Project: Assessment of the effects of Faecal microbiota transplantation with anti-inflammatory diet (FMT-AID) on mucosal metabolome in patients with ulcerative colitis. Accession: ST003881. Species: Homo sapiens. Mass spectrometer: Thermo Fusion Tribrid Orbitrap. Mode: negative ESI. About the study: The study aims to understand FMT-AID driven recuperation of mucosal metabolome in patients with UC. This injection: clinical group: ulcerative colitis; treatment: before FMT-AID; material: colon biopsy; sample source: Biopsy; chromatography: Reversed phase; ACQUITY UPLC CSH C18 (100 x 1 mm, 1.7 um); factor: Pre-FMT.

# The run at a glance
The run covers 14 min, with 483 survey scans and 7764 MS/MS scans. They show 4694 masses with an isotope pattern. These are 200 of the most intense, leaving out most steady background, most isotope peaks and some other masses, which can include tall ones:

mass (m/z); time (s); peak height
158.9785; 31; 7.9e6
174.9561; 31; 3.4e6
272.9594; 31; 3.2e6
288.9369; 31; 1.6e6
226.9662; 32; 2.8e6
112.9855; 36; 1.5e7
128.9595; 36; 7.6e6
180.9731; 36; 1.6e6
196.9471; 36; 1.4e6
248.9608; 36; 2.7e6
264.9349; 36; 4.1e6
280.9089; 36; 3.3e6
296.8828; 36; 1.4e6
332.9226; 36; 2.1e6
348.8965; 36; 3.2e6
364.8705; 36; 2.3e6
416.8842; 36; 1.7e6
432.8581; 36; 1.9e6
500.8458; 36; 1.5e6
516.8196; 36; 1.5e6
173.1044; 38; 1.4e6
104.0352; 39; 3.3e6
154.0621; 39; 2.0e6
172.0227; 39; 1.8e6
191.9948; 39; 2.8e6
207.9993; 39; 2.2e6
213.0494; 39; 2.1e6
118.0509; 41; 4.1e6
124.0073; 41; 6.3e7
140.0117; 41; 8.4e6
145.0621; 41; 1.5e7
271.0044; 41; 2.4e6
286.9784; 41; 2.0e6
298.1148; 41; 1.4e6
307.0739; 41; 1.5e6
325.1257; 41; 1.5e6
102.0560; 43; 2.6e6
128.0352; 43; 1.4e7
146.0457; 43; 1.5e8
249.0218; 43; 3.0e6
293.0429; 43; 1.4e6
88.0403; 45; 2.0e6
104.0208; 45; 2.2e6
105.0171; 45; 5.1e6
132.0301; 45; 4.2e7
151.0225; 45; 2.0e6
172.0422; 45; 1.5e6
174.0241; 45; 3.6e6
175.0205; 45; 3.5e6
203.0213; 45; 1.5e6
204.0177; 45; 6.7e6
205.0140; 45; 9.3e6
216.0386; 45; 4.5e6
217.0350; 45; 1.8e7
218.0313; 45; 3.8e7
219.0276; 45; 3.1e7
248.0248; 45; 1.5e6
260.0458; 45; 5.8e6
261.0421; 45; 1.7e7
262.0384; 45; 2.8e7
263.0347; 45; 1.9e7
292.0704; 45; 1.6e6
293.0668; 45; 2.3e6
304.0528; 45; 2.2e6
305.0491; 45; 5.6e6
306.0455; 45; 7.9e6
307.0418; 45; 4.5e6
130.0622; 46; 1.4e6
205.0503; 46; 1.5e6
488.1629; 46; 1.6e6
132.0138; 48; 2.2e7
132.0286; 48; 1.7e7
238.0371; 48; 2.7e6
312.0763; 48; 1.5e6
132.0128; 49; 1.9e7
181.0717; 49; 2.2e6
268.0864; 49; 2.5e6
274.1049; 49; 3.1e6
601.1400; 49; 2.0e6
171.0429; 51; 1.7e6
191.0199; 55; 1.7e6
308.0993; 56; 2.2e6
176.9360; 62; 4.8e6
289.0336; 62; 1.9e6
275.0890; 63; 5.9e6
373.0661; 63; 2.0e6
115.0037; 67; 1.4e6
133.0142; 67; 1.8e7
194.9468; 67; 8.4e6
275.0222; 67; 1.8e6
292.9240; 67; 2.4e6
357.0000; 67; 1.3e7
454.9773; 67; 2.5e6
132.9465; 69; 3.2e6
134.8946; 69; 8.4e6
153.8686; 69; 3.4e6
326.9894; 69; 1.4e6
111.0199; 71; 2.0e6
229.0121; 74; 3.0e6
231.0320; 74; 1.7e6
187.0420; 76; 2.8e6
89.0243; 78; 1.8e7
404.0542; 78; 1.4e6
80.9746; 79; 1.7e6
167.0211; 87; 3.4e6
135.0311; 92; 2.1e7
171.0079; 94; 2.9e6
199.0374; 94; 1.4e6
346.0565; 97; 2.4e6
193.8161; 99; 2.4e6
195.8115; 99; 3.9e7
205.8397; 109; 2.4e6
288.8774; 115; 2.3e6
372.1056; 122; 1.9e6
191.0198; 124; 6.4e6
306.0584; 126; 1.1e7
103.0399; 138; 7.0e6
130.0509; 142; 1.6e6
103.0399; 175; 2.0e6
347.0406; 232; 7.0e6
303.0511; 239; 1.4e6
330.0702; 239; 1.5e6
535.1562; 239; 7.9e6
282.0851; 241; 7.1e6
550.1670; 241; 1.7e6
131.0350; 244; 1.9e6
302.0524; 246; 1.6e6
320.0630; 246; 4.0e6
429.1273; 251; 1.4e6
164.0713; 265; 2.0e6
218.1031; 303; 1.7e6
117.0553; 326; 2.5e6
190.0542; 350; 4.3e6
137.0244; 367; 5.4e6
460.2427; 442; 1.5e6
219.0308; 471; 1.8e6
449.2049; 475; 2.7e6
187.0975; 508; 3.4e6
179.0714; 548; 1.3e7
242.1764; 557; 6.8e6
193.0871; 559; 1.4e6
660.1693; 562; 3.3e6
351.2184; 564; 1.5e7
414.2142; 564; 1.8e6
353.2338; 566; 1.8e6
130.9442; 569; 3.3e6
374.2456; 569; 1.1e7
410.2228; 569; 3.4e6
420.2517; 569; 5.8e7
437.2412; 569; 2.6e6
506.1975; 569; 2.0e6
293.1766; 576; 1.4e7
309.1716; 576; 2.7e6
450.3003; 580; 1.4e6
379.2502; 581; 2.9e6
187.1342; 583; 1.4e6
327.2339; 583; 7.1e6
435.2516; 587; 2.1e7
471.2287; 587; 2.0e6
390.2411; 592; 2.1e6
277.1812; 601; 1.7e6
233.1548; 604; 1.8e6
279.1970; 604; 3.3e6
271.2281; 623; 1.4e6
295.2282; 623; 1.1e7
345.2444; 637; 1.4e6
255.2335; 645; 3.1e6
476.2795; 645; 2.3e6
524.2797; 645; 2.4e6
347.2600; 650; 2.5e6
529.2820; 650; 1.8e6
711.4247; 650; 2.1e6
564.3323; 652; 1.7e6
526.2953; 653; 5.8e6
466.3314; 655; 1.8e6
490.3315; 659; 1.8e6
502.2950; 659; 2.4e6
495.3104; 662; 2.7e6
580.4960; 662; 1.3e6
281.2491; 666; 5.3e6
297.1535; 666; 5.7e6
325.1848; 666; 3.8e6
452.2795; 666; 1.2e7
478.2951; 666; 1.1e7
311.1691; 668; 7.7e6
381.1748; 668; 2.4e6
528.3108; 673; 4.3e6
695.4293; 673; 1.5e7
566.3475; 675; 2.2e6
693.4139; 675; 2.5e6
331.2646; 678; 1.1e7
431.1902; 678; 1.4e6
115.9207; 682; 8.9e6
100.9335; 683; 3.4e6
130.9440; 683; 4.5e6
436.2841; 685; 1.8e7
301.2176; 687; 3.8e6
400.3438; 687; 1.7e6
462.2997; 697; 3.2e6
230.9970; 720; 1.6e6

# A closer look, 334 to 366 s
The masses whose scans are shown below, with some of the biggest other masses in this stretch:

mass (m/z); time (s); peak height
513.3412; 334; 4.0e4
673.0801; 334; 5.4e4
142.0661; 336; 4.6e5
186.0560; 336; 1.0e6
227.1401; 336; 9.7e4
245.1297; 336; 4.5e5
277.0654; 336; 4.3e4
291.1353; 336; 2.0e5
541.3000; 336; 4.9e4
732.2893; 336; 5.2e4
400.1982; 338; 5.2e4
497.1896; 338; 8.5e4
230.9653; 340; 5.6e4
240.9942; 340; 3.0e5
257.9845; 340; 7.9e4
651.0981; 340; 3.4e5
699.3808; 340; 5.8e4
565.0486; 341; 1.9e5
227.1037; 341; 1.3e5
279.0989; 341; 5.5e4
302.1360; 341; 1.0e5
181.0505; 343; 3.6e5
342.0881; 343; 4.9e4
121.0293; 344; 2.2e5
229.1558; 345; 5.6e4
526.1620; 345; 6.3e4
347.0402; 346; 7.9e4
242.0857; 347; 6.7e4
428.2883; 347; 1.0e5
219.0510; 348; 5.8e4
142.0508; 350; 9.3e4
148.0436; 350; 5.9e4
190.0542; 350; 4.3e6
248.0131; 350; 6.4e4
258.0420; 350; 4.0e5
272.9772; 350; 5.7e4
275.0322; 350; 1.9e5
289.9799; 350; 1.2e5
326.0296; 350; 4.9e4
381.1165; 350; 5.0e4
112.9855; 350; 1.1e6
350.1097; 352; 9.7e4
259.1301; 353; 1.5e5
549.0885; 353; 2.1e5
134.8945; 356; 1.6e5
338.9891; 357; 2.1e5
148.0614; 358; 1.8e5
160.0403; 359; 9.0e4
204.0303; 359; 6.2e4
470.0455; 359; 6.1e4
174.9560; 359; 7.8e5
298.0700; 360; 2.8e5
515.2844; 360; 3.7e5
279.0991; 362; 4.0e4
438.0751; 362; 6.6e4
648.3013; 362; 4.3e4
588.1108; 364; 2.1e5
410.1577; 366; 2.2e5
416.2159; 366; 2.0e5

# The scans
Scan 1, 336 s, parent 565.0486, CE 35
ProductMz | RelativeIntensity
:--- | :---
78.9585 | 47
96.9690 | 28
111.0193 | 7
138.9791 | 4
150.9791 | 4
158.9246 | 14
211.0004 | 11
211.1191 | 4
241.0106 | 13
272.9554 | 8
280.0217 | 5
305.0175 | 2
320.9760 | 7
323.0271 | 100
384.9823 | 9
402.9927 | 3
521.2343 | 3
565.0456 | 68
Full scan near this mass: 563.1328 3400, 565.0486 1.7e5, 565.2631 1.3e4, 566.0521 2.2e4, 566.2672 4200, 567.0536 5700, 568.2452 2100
C15H24N2O17P2, seen as [M-H]-. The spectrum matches Uridine diphosphate glucose, O=c1nc(O)ccn1C1OC(COP(=O)(O)OP(=O)(O)OC2OC(CO)C(O)C(O)C2O)C(O)C1O (MSI level 2). Regioisomers cannot be ruled out by MS2.
Peaks:
- 565.0456 C15H23N2O17P2- precursor
- 384.9823 C9H11N2O11P2-
- 280.0217 C8H11NO8P-
- 272.9554 C5H7O9P2-
- 241.0106 C6H10O8P-
- 211.0004 C5H8O7P-
- 150.9791 C3H4O5P-
- 138.9791 C2H4O5P-
- 111.0193 C4H3N2O2-
- 96.9690 H2O4P-
- 78.9585 O3P-

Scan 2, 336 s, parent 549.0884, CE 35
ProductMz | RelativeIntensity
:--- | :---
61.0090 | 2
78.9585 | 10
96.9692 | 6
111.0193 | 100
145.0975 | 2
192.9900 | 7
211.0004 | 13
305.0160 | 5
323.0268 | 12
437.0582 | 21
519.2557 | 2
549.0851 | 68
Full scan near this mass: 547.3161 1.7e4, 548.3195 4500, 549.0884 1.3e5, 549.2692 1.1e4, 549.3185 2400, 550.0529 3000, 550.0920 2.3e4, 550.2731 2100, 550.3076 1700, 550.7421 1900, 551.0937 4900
Ion formula C18H22N4O14P-; adduct and structure open.
Peaks:
- 549.0851 C18H22N4O14P- precursor
- 211.0004 C5H8O7P-
- 192.9900 C5H6O6P-
- 111.0193 C4H3N2O2-
- 96.9692 H2O4P-
- 78.9585 O3P-

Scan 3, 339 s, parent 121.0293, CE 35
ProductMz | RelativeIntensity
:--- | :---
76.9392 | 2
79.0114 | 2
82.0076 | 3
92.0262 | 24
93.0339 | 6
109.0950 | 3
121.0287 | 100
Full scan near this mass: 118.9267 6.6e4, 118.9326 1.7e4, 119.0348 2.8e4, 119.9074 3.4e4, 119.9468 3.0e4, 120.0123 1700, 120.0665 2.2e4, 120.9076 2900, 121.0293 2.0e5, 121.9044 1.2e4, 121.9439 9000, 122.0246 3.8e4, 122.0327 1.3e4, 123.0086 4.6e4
Ion C7H5O2-, likely [M-H]- of C7H6O2; structure open. Class: Organooxygen compounds.
Peaks:
- 121.0287 C7H5O2- precursor
- 93.0339 C6H5O- loss of CO
- 92.0262 C6H4O-•
Structure candidates for C7H6O2 [M-H]-, most likely first:
- 4-hydroxybenzaldehyde, O=Cc1ccc(O)cc1 (0.49)
- 3-Hydroxybenzaldehyde, O=Cc1cccc(O)c1 (0.18)
- 2-Hydroxybenzaldehyde, O=Cc1ccccc1O (0.09)
- not listed (0.24)

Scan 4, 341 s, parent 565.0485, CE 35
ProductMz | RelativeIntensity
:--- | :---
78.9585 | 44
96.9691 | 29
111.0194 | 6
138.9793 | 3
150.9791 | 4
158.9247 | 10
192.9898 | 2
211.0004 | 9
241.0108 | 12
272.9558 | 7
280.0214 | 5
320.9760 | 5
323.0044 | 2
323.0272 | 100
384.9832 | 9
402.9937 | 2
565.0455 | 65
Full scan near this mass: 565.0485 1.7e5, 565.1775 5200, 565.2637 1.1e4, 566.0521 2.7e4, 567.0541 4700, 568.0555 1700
Level 2: Uridine diphosphate glucose | C15H24N2O17P2 | [M-H]- | O=c1nc(O)ccn1C1OC(COP(=O)(O)OP(=O)(O)OC2OC(CO)C(O)C(O)C2O)C(O)C1O Isomers are not excluded.
Peaks:
- 565.0455 C15H23N2O17P2- precursor
- 402.9937 C9H13N2O12P2-
- 384.9832 C9H11N2O11P2-
- 280.0214 C8H11NO8P-
- 241.0108 C6H10O8P-
- 211.0004 C5H8O7P-
- 192.9898 C5H6O6P-
- 150.9791 C3H4O5P-
- 138.9793 C2H4O5P-
- 111.0194 C4H3N2O2-
- 96.9691 H2O4P-
- 78.9585 O3P-

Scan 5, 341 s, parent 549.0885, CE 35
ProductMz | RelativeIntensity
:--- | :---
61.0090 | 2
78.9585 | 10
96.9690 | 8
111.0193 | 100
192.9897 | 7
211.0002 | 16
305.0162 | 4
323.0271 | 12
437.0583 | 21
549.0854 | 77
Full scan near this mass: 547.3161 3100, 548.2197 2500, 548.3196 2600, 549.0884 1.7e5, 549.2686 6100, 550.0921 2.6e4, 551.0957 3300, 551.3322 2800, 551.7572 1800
Ion formula C18H22N4O14P-; adduct and structure open.
Peaks:
- 549.0854 C18H22N4O14P- precursor
- 323.0271 C9H12N2O9P-
- 211.0002 C5H8O7P-
- 192.9897 C5H6O6P-
- 111.0193 C4H3N2O2-
- 96.9690 H2O4P-
- 78.9585 O3P-

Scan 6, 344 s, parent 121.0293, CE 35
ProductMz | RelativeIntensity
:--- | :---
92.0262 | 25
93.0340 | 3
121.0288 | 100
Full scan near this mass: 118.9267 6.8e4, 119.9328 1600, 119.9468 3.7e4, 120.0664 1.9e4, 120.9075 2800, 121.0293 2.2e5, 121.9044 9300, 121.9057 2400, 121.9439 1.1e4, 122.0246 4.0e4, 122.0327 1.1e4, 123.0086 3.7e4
Ion C7H5O2-, likely [M-H]- of C7H6O2; structure open.
Peaks:
- 121.0288 C7H5O2- precursor
- 93.0340 C6H5O- loss of CO
- 92.0262 C6H4O-•
Structure candidates for C7H6O2 [M-H]-, most likely first:
- 4-hydroxybenzaldehyde, O=Cc1ccc(O)cc1 (0.49)
- 3-Hydroxybenzaldehyde, O=Cc1cccc(O)c1 (0.15)
- 5-(hydroxymethylidene)cyclopenta-1,3-diene-1-carbaldehyde, O=CC1=CC=CC1=CO (0.03)
- not listed (0.33)

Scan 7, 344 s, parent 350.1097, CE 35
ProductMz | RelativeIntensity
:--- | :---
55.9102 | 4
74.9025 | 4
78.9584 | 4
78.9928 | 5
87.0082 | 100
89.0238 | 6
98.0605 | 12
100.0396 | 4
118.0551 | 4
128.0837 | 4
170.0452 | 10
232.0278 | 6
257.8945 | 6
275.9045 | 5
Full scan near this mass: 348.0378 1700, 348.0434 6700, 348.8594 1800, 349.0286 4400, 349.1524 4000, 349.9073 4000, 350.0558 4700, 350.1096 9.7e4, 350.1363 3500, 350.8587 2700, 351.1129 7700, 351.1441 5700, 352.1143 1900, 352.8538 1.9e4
Ion C13H20NO10-, likely [M-H]- of C13H21NO10; structure open. Class: Organooxygen compounds.
Peaks:
- 170.0452 C7H8NO4-
- 100.0396 C4H6NO2-
- 98.0605 C5H8NO-
- 89.0238 C3H5O3-
- 87.0082 C3H3O3-
Structure candidates for C13H21NO10 [M-H]-, most likely first:
- N-Acetyl-9-O-acetylneuraminic acid, CC(=O)NC1C(O)CC(O)(C(=O)O)OC1C(O)C(O)COC(C)=O (0.49)
- 7-O-Acetyl-N-acetylneuraminic acid, CC(=O)NC1C(O)CC(O)(C(=O)O)OC1C(OC(C)=O)C(O)CO (0.11)
- CC(=O)NC1C(OC(C)=O)CC(O)(C(=O)O)OC1C(O)C(O)CO (0.06)
- CC(=O)NC1C(O)CC(O)(C(=O)O)OC1C(O)C(CO)OC(C)=O (0.04)
- not listed (0.30)

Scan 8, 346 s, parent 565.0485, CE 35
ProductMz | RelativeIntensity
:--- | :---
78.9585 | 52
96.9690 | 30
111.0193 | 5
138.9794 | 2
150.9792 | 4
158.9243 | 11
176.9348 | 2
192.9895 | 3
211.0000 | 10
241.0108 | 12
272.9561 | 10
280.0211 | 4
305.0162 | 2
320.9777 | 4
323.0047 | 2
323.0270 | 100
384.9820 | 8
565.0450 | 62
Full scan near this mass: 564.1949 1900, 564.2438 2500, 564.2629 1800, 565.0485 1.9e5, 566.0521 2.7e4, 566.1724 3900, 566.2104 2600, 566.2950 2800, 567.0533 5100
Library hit: Uridine diphosphate glucose; C15H24N2O17P2; [M-H]-; c1cn(C2OC(COP(=O)(O)OP(=O)(O)OC3OC(CO)C(O)C(O)C3O)C(O)C2O)c(=O)nc1O. Regioisomers cannot be ruled out by MS2.
Peaks:
- 565.0450 C15H23N2O17P2- precursor
- 384.9820 C9H11N2O11P2-
- 305.0162 C9H10N2O8P-
- 280.0211 C8H11NO8P-
- 241.0108 C6H10O8P-
- 211.0000 C5H8O7P-
- 192.9895 C5H6O6P-
- 150.9792 C3H4O5P-
- 138.9794 C2H4O5P-
- 111.0193 C4H3N2O2-
- 96.9690 H2O4P-
- 78.9585 O3P-

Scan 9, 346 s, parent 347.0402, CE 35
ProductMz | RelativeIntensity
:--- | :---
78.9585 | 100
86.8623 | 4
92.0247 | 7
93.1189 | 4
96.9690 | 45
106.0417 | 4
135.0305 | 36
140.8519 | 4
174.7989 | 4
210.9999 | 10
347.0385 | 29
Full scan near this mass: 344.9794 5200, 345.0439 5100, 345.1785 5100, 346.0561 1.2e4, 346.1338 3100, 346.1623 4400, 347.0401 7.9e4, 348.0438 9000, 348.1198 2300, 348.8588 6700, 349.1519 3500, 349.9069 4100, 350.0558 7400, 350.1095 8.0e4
[M-H]- of Inosine-5'-monophosphate (C10H13N4O8P); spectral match. O=c1[nH]cnc2c1ncn2C1OC(COP(=O)(O)O)C(O)C1O.
Peaks:
- 347.0385 C10H12N4O8P- precursor
- 210.9999 C5H8O7P-
- 135.0305 C5H3N4O-
- 96.9690 H2O4P- dihydrogen phosphate
- 92.0247 C4H2N3-
- 78.9585 O3P- metaphosphate

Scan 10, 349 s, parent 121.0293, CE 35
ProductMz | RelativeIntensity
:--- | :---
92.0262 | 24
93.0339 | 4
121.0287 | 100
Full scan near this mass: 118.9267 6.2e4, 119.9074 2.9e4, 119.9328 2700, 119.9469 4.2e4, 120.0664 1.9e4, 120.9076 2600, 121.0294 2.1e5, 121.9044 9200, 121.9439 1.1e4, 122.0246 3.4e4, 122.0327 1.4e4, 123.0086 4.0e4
Ion C7H5O2-, likely [M-H]- of C7H6O2; structure open. Class: Organooxygen compounds.
Peaks:
- 121.0287 C7H5O2- precursor
- 93.0339 C6H5O- loss of CO
- 92.0262 C6H4O-•
Structure candidates for C7H6O2 [M-H]-, most likely first:
- 4-hydroxybenzaldehyde, O=Cc1ccc(O)cc1 (0.49)
- 3-Hydroxybenzaldehyde, O=Cc1cccc(O)c1 (0.15)
- 5-(hydroxymethylidene)cyclopenta-1,3-diene-1-carbaldehyde, O=CC1=CC=CC1=CO (0.03)
- not listed (0.33)

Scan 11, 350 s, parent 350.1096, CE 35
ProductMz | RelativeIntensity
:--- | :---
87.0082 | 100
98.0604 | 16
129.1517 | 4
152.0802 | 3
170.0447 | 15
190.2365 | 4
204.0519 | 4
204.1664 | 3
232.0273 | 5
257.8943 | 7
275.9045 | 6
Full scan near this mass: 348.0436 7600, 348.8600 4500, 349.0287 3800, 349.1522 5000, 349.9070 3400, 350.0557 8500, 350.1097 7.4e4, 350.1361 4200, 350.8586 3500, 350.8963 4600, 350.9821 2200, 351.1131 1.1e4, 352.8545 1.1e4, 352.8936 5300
Ion C13H20NO10-, likely [M-H]- of C13H21NO10; structure open.
Peaks:
- 170.0447 C7H8NO4-
- 98.0604 C5H8NO-
- 87.0082 C3H3O3-
Structure candidates for C13H21NO10 [M-H]-, most likely first:
- N-Acetyl-9-O-acetylneuraminic acid, CC(=O)NC1C(O)CC(O)(C(=O)O)OC1C(O)C(O)COC(C)=O (0.49)
- 7-O-Acetyl-N-acetylneuraminic acid, CC(=O)NC1C(O)CC(O)(C(=O)O)OC1C(OC(C)=O)C(O)CO (0.11)
- CC(=O)NC1C(OC(C)=O)CC(O)(C(=O)O)OC1C(O)C(O)CO (0.06)
- CC(=O)NC1C(O)CC(O)(C(=O)O)OC1C(O)C(CO)OC(C)=O (0.04)
- not listed (0.30)

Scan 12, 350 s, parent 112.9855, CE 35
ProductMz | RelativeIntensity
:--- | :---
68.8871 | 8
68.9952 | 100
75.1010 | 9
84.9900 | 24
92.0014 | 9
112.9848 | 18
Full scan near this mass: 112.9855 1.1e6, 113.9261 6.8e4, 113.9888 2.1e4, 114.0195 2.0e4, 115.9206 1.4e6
Ion C2F3O2-, likely [M-H]- of C2HF3O2; structure open.
Peaks:
- 112.9848 C2F3O2- precursor
- 84.9900 CF3O- loss of CO
- 68.9952 CF3- loss of CO2
Structure candidates for C2HF3O2 [M-H]-, most likely first:
- Trifluoroacetic acid, O=C(O)C(F)(F)F (0.41)
- 2,2-difluoro-2-hydroxyacetyl fluoride, O=C(F)C(O)(F)F (0.20)
- not listed (0.39)

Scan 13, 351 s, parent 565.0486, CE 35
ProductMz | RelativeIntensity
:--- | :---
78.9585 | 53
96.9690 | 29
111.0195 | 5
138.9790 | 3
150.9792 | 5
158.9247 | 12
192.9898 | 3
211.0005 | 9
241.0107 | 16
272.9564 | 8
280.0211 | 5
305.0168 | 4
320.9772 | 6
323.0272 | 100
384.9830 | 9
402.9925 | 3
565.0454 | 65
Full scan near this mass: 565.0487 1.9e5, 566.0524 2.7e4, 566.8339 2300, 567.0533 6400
[M-H]-, C15H24N2O17P2, O=c1nc(O)ccn1C1OC(COP(=O)(O)OP(=O)(O)OC2OC(CO)C(O)C(O)C2O)C(O)C1O, Uridine diphosphate glucose [level 2] No standard was run, so an isomer is possible.
Peaks:
- 565.0454 C15H23N2O17P2- precursor
- 402.9925 C9H13N2O12P2-
- 384.9830 C9H11N2O11P2-
- 320.9772 C6H11O11P2-
- 280.0211 C8H11NO8P-
- 241.0107 C6H10O8P-
- 211.0005 C5H8O7P-
- 192.9898 C5H6O6P-
- 150.9792 C3H4O5P-
- 138.9790 C2H4O5P-
- 111.0195 C4H3N2O2-
- 96.9690 H2O4P-
- 78.9585 O3P-

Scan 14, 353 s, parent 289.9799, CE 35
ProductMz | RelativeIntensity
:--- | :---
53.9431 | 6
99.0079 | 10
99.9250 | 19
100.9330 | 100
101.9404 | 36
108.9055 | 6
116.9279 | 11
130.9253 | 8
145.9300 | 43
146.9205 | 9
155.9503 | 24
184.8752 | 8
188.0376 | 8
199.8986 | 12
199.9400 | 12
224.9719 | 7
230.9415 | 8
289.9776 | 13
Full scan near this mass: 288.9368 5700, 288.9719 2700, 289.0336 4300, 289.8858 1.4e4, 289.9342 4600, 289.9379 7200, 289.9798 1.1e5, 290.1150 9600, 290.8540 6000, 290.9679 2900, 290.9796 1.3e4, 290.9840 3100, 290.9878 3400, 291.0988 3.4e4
Likely inorganic or metal-containing ion.

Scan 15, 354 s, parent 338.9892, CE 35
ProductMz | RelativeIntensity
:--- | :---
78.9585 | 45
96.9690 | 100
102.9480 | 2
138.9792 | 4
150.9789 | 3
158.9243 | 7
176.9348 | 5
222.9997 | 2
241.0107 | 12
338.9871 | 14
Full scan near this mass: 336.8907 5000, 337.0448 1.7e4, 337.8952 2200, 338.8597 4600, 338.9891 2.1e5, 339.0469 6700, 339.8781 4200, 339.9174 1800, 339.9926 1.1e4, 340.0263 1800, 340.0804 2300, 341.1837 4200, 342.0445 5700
Ion C6H13O12P2-, likely [M-H]- of C6H14O12P2; structure open.
Peaks:
- 338.9871 C6H13O12P2- precursor
- 241.0107 C6H10O8P- loss of H3PO4
- 138.9792 C2H4O5P-
- 96.9690 H2O4P-
- 78.9585 O3P-

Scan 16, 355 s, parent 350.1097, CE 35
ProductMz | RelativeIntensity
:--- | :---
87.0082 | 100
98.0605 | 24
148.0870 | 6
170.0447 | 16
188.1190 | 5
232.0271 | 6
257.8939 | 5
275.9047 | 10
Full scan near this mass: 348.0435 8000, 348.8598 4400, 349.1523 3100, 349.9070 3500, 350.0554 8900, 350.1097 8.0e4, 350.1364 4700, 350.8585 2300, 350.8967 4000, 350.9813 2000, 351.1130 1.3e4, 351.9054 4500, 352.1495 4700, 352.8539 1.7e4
Ion C13H20NO10-, likely [M-H]- of C13H21NO10; structure open.
Peaks:
- 170.0447 C7H8NO4-
- 98.0605 C5H8NO-
- 87.0082 C3H3O3-
Structure candidates for C13H21NO10 [M-H]-, most likely first:
- N-Acetyl-9-O-acetylneuraminic acid, CC(=O)NC1C(O)CC(O)(C(=O)O)OC1C(O)C(O)COC(C)=O (0.49)
- 7-O-Acetyl-N-acetylneuraminic acid, CC(=O)NC1C(O)CC(O)(C(=O)O)OC1C(OC(C)=O)C(O)CO (0.11)
- CC(=O)NC1C(OC(C)=O)CC(O)(C(=O)O)OC1C(O)C(O)CO (0.06)
- CC(=O)NC1C(O)CC(O)(C(=O)O)OC1C(O)C(CO)OC(C)=O (0.04)
- not listed (0.30)

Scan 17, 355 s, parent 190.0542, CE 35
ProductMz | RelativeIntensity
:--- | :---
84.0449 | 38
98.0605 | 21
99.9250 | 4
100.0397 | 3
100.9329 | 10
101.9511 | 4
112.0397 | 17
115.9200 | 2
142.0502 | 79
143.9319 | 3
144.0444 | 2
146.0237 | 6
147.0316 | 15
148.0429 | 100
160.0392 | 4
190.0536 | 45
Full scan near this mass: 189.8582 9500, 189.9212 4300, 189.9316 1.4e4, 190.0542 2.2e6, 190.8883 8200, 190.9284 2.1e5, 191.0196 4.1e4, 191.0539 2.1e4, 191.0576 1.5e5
Level 2: N-acetyl-dl-methionine | C7H13NO3S | [M-H]- | CSCCC(N=C(C)O)C(=O)O.
Peaks:
- 190.0536 C7H12NO3S- precursor
- 148.0429 C5H10NO2S- loss of C2H2O
- 142.0502 C6H8NO3- loss of CH4S
- 112.0397 C5H6NO2- loss of C2H6OS
- 100.0397 C4H6NO2- loss of C3H6OS
- 98.0605 C5H8NO- loss of C2H4O2S
- 84.0449 C4H6NO-

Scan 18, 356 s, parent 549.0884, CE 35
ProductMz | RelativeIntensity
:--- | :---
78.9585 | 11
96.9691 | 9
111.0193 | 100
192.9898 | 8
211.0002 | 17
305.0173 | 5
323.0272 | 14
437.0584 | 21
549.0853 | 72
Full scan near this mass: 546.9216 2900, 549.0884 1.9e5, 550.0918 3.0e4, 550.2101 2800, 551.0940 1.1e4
Ion formula C18H22N4O14P-; adduct and structure open.
Peaks:
- 549.0853 C18H22N4O14P- precursor
- 323.0272 C9H12N2O9P-
- 305.0173 C9H10N2O8P-
- 211.0002 C5H8O7P-
- 192.9898 C5H6O6P-
- 111.0193 C4H3N2O2-
- 96.9691 H2O4P-
- 78.9585 O3P-

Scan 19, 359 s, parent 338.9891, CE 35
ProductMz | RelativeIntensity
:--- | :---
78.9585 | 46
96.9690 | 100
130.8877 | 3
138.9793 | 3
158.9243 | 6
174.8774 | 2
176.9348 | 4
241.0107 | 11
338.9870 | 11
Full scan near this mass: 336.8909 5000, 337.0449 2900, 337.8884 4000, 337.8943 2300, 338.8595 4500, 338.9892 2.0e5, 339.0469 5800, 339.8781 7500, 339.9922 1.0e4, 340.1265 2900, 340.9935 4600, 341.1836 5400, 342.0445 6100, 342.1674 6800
Ion C6H13O12P2-, likely [M-H]- of C6H14O12P2; structure open.
Peaks:
- 338.9870 C6H13O12P2- precursor
- 241.0107 C6H10O8P- loss of H3PO4
- 96.9690 H2O4P-
- 78.9585 O3P-

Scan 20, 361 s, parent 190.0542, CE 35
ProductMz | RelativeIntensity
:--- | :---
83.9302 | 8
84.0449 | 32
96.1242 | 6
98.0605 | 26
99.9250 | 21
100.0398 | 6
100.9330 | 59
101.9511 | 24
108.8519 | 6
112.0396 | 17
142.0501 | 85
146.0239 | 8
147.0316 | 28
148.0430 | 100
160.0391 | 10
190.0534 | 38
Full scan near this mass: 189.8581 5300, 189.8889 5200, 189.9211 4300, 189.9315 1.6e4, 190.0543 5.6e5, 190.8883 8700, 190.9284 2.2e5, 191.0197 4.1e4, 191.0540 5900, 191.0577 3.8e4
Ion formula C7H12NO3S-; adduct and structure open.
Peaks:
- 190.0534 C7H12NO3S- precursor
- 148.0430 C5H10NO2S- loss of C2H2O
- 142.0501 C6H8NO3- loss of CH4S
- 112.0396 C5H6NO2- loss of C2H6OS
- 100.0398 C4H6NO2- loss of C3H6OS
- 98.0605 C5H8NO- loss of C2H4O2S
- 84.0449 C4H6NO-

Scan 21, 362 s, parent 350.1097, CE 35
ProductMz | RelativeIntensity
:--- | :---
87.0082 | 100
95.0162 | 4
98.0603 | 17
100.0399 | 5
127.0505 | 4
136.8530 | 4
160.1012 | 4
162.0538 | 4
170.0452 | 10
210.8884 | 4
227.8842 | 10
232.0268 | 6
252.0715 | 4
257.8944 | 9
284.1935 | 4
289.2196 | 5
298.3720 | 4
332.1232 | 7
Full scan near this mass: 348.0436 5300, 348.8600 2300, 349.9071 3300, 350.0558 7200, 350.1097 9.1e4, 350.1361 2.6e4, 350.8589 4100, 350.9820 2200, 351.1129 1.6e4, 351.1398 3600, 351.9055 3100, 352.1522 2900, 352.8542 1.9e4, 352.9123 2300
Ion C13H20NO10-, likely [M-H]- of C13H21NO10; structure open. This scan alone may not settle the call.
Peaks:
- 252.0715 C8H14NO8- loss of C5H6O2
- 170.0452 C7H8NO4-
- 100.0399 C4H6NO2-
- 98.0603 C5H8NO-
- 87.0082 C3H3O3-
Structure candidates for C13H21NO10 [M-H]-, most likely first:
- N-Acetyl-9-O-acetylneuraminic acid, CC(=O)NC1C(O)CC(O)(C(=O)O)OC1C(O)C(O)COC(C)=O (0.35)
- 7-O-Acetyl-N-acetylneuraminic acid, CC(=O)NC1C(O)CC(O)(C(=O)O)OC1C(OC(C)=O)C(O)CO (0.10)
- CC(=O)NC1C(OC(C)=O)CC(O)(C(=O)O)OC1C(O)C(O)CO (0.06)
- not listed (0.49)

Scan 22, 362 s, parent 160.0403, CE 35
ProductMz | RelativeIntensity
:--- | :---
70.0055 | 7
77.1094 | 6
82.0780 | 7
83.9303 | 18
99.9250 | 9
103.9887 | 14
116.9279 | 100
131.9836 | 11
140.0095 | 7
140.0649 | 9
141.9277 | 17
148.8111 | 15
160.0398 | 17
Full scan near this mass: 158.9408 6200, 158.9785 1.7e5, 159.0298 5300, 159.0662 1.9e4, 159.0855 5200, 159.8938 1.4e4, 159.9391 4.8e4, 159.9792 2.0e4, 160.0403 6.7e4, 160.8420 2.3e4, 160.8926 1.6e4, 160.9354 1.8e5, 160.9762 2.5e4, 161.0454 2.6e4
Likely inorganic or metal-containing ion. The spectrum may be mixed.

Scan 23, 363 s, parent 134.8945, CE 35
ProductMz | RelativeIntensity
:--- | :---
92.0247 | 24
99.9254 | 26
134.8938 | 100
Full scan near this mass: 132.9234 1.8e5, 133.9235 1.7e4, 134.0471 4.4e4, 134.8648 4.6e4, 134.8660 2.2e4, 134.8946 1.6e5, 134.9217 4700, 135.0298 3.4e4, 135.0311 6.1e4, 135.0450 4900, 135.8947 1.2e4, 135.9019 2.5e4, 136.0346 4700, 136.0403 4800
Likely inorganic or metal-containing ion. This scan alone may not settle the call. The spectrum may be mixed.

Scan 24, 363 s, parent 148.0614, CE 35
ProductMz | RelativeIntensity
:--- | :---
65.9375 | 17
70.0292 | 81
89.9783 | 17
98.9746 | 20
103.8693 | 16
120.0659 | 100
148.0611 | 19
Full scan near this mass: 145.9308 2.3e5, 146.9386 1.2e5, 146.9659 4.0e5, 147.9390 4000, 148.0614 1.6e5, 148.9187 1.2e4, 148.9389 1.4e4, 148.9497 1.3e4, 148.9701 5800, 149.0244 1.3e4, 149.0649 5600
Tentative composition C5H10NO4-.
Peaks:
- 148.0611 C5H10NO4- precursor
- 120.0659 C4H10NO3- loss of CO
- 70.0292 C3H4NO- loss of C2H6O3

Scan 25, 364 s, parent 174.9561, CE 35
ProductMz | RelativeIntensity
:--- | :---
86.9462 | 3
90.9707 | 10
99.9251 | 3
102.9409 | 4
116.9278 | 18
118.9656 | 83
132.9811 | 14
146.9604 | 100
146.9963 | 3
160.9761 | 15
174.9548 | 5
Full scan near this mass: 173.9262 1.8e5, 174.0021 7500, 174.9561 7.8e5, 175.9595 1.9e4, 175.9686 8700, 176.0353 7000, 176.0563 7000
Probably not a sample metabolite as such: calcium adduct ion, CaC3H3O6-.

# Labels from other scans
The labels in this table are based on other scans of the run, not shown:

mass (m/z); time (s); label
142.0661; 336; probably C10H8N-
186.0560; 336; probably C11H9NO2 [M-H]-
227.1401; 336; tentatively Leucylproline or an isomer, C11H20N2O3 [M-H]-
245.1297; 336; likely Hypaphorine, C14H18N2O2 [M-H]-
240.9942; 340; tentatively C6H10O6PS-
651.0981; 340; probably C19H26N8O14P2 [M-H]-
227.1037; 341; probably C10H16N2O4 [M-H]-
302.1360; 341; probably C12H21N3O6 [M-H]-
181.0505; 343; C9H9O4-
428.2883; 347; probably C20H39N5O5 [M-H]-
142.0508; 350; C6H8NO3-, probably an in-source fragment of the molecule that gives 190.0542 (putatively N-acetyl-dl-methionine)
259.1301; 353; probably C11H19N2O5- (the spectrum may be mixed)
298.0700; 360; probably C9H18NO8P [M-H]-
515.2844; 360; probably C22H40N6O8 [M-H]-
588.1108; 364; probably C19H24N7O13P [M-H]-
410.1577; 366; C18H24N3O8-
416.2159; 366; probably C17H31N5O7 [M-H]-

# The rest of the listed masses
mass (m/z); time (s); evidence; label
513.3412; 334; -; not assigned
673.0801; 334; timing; probably [M+Na-2H]- of the molecule that gives 651.0981 (C19H26N8O14P2)
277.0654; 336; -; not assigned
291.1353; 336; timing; probably [M+HCOO]- of the molecule that gives 245.1297 (likely Hypaphorine)
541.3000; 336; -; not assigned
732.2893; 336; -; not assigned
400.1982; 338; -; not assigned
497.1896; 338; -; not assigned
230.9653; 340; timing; probably [M+Cl]- of the molecule that gives 240.9942 (tentatively C5H9O4PS)
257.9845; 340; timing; probably [M+NO3]- of the molecule that gives 240.9942 (tentatively C5H9O4PS)
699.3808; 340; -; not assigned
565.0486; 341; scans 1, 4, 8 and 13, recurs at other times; putatively Uridine diphosphate glucose or an isomer, C15H24N2O17P2 [M-H]- (perhaps background, or a peak's tail)
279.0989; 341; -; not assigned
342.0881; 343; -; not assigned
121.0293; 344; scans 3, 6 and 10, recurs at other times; probably C7H6O2 [M-H]- (perhaps background, or a peak's tail)
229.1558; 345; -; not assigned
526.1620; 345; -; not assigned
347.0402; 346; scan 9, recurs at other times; putatively Inosine-5'-monophosphate, C10H13N4O8P [M-H]- (perhaps background, or a peak's tail)
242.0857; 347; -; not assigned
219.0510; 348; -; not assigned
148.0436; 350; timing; probably an in-source fragment of the molecule that gives 190.0542 (putatively N-acetyl-dl-methionine)
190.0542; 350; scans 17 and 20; putatively N-acetyl-dl-methionine, C7H13NO3S [M-H]-
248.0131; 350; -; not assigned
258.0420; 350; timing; probably [M-H+HCOONa]- of the molecule that gives 190.0542 (putatively N-acetyl-dl-methionine)
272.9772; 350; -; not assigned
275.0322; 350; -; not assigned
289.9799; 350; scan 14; probably an inorganic or metal-containing ion
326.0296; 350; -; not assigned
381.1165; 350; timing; probably [2M-H]- of the molecule that gives 190.0542 (putatively N-acetyl-dl-methionine)
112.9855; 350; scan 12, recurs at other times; probably C2HF3O2 [M-H]- (perhaps background, or a peak's tail)
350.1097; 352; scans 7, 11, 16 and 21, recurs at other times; probably C13H21NO10 [M-H]- (perhaps background, or a peak's tail)
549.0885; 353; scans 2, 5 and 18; C18H22N4O14P-
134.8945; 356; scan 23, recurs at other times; probably an inorganic or metal-containing ion (perhaps background, or a peak's tail)
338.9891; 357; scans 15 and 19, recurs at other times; probably C6H14O12P2 [M-H]- (perhaps background, or a peak's tail)
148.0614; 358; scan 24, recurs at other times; tentatively C5H10NO4- (perhaps background, or a peak's tail)
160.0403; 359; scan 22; probably an inorganic or metal-containing ion
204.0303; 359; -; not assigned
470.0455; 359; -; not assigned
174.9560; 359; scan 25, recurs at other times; probably a calcium adduct ion (perhaps background, or a peak's tail)
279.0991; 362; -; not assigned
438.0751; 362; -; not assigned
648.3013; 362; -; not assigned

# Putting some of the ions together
- At 336 s, 2 masses probably come from one molecule, likely Hypaphorine (C14H18N2O2): 245.1297 [M-H]- and 291.1353 [M+HCOO]-.
- At 340 s, 2 masses probably come from one molecule, C19H26N8O14P2: 651.0981 [M-H]- and 673.0801 [M+Na-2H]-.
- At 340 s, 3 masses probably come from one molecule, C5H9O4PS: 240.9942 [M+HCOO]-, 230.9653 [M+Cl]- and 257.9845 [M+NO3]-.
- At 350 s, 5 masses probably come from one molecule, putatively N-acetyl-dl-methionine (C7H13NO3S): 190.0542 [M-H]-, 258.0420 [M-H+HCOONa]-, 381.1165 [2M-H]-, 142.0508 fragment and 148.0436 fragment.